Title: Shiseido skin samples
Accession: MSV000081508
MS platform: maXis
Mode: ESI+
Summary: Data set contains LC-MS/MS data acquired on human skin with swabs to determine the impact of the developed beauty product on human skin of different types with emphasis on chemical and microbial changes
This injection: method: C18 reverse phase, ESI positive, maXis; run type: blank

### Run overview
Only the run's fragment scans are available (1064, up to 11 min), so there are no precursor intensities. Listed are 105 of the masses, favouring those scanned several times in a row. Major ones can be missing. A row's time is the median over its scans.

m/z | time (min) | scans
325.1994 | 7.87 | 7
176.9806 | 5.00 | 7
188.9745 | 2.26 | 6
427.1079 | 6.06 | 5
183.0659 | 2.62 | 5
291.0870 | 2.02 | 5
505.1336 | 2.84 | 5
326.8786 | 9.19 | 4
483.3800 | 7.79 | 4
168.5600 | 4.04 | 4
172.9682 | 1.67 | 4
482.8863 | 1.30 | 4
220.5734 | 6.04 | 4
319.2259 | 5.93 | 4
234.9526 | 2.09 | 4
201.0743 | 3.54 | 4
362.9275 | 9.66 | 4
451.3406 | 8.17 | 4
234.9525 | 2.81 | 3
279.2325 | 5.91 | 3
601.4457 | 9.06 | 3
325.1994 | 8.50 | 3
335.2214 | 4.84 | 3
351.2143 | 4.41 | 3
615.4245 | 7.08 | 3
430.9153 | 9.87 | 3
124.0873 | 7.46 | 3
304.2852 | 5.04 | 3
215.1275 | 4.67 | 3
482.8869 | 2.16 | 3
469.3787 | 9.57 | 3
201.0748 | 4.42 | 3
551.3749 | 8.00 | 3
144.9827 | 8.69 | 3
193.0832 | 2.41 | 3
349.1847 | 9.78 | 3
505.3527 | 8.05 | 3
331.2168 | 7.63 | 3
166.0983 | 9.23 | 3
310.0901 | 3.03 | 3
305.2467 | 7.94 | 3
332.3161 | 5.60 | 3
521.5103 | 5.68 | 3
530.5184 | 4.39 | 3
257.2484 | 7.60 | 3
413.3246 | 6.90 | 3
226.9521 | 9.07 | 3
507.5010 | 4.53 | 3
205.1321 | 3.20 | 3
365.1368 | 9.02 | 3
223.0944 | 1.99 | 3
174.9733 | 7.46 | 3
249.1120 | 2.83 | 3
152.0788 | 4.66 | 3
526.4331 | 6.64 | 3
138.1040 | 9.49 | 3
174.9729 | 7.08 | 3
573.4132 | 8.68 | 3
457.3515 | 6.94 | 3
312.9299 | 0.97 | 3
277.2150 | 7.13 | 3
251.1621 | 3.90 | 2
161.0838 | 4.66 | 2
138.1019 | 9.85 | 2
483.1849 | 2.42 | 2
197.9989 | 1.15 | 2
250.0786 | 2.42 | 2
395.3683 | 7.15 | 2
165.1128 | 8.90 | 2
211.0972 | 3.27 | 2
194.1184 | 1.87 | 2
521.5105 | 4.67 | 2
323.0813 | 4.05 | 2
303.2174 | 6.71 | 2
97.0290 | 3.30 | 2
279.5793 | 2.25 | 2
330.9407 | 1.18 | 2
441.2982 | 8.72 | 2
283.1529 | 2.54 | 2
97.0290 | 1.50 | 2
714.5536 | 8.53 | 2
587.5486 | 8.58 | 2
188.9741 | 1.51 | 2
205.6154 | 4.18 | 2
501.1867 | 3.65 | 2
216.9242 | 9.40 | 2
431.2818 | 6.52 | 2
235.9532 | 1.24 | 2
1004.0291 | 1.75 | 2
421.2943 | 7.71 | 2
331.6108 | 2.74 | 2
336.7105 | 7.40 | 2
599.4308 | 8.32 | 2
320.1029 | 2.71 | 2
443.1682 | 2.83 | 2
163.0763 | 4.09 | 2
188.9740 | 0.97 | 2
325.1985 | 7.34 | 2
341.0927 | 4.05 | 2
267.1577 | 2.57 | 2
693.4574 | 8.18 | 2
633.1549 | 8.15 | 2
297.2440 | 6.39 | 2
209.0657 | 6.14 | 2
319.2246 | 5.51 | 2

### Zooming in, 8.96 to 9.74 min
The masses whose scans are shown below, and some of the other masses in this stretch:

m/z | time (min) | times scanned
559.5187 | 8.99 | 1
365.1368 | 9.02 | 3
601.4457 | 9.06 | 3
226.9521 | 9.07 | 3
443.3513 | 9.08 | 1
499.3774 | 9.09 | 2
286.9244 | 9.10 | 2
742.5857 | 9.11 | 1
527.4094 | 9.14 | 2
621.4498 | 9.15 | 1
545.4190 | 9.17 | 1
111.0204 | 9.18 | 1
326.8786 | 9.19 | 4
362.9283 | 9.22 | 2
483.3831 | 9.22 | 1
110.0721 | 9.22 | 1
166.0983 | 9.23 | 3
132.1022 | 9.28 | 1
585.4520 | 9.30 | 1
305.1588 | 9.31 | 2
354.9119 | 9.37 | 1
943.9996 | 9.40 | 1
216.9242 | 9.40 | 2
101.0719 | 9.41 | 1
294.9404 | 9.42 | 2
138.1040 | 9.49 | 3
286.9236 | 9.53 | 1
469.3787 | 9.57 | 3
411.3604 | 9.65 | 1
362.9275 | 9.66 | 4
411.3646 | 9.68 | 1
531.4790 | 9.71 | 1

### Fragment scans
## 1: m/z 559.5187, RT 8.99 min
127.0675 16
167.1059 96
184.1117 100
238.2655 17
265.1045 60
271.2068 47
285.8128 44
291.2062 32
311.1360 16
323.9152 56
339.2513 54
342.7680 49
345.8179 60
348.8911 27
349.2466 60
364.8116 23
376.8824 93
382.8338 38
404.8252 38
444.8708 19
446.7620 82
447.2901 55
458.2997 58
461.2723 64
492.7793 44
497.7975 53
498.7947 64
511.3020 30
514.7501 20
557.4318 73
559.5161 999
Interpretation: Composition C34H68N2NaO2+; not identified further. This ion alone may not settle the call.

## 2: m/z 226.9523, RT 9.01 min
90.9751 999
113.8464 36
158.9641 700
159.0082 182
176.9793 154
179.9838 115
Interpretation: Reads as salt cluster ion. Estimated probability 0.80.

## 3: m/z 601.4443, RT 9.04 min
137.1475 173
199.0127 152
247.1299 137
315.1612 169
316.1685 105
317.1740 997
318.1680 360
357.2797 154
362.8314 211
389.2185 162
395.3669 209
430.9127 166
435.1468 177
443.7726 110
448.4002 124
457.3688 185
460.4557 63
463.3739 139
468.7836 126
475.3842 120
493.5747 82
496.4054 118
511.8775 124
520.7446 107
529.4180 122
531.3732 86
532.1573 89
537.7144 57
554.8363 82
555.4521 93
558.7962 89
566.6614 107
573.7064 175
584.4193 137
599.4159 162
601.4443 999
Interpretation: Neutral losses: NH3 to 584.4193. Tentative formulas, best first: C32H61N2O8+ 0.10.

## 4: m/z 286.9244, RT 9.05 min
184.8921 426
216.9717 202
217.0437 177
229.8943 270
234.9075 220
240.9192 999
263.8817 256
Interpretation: Reads as inorganic or metal-containing ion. A better scan would help confirm this. Estimated probability 0.77.

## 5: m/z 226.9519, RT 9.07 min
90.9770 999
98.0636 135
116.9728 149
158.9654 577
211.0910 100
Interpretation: Reads as salt cluster ion. A better scan would help confirm this. Estimated probability 0.95.

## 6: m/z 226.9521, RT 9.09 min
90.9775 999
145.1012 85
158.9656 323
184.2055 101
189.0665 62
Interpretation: Reads as salt cluster ion. Estimated probability 0.97.

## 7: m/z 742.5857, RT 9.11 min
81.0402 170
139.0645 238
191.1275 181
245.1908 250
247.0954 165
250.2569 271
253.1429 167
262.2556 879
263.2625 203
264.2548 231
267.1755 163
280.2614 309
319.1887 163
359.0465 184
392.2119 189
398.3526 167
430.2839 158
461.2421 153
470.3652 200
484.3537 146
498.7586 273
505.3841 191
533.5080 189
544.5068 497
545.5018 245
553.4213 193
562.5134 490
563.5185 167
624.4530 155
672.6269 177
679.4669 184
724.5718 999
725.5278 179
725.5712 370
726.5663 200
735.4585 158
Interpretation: Likely the lipid HexCer 36:2;O3 (C42H79NO9, [M+H]+). Estimated probability 0.74.
Fragment ions:
724.5718 = C42H78NO8+ (loss of H2O)
544.5068 = C36H66NO2+
533.5080 = C39H65+
484.3537 = C23H50NO9+
430.2839 = C22H40NO7+
319.1887 = C19H27O4+
280.2614 = C18H34NO+
267.1755 = C19H23O+
262.2556 = C18H32N+
253.1429 = C14H21O4+
247.0954 = C14H15O4+
245.1908 = C17H25O+
191.1275 = C9H19O4+

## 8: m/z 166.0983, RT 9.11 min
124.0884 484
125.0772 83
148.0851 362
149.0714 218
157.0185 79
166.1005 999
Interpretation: Neutral losses: NH3 to 149.0714, C2H2O to 124.0884.

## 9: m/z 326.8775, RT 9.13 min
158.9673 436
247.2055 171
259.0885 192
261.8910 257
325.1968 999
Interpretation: Reads as inorganic or metal-containing ion. A better scan would help confirm this. Estimated probability 0.76.

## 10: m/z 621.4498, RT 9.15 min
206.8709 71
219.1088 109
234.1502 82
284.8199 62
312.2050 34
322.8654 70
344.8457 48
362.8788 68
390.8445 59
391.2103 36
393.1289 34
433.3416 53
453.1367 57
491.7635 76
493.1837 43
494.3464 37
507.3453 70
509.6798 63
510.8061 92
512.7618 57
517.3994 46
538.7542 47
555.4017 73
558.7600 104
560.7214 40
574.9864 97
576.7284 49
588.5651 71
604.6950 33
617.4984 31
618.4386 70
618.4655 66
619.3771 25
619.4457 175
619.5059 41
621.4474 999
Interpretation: Tentative composition C38H62NaO5+. This ion alone may not settle the call.

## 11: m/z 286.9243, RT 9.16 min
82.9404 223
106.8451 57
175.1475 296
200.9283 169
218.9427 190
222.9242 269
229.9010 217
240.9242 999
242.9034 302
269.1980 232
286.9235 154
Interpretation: Reads as inorganic or metal-containing ion. A better scan would help confirm this. Estimated probability 0.76.

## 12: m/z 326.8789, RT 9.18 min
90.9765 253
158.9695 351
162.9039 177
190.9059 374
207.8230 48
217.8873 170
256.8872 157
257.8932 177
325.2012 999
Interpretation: Reads as inorganic or metal-containing ion. A better scan would help confirm this. Estimated probability 0.78.

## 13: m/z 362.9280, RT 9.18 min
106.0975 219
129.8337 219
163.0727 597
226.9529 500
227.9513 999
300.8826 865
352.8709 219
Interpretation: Reads as salt cluster ion. A better scan would help confirm this. Estimated probability 0.77.

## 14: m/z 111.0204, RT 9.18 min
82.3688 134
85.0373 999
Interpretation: Tentative composition C2H8O3P+. A better scan would help confirm this.

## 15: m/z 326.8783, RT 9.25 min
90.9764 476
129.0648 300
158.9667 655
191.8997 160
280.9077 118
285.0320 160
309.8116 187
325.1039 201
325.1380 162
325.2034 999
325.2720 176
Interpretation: Reads as inorganic or metal-containing ion. A better scan would help confirm this. Estimated probability 0.78.

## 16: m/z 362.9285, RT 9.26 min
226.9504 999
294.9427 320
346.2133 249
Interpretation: Reads as salt cluster ion. A better scan would help confirm this. Estimated probability 0.78.

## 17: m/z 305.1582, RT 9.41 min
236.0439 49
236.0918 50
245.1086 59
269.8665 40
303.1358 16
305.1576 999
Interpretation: Tentative composition C12H26NaO7+. This ion alone may not settle the call.

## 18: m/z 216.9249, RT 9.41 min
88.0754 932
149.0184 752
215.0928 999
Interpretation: Probably not a sample metabolite as such: salt cluster ion, C2O2ClF3Na3+. A better scan would help confirm this. Estimated probability 0.91.

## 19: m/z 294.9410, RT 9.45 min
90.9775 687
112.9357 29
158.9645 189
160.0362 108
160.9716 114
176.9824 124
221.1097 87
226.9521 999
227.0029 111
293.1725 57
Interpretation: Reads as salt cluster ion. Estimated probability 0.97.

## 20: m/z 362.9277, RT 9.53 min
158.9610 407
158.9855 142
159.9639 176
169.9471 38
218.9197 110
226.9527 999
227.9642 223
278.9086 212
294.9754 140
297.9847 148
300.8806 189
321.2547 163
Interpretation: Reads as salt cluster ion. A better scan would help confirm this. Estimated probability 0.73.

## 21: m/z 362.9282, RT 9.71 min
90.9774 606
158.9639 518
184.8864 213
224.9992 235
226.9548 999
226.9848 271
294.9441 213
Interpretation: Reads as salt cluster ion. Estimated probability 0.80.

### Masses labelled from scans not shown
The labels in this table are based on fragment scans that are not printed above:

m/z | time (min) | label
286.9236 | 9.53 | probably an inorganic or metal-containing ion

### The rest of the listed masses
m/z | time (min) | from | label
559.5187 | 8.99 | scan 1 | probably C34H68N2NaO2+
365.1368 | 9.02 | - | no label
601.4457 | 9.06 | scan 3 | no label
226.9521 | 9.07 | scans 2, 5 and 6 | probably a salt cluster ion
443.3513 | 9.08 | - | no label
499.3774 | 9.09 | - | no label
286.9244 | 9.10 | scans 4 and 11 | probably an inorganic or metal-containing ion
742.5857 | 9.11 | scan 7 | likely HexCer 36:2;O3, C42H79NO9 [M+H]+
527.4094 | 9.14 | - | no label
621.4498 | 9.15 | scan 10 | tentatively C38H62NaO5+
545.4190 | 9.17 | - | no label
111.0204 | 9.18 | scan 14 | tentatively C2H8O3P+
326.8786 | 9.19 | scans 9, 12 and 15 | probably an inorganic or metal-containing ion
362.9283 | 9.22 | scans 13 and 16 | probably a salt cluster ion
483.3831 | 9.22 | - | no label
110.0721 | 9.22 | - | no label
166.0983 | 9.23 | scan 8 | no label
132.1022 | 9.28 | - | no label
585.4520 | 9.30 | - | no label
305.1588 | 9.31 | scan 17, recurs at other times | tentatively C12H26NaO7+ (perhaps background, or a peak's tail)
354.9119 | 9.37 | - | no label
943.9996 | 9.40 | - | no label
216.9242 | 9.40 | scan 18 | probably a salt cluster ion
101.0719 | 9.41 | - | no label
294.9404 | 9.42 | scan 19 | probably a salt cluster ion
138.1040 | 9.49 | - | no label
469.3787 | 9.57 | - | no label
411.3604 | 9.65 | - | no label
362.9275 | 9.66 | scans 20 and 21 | probably a salt cluster ion
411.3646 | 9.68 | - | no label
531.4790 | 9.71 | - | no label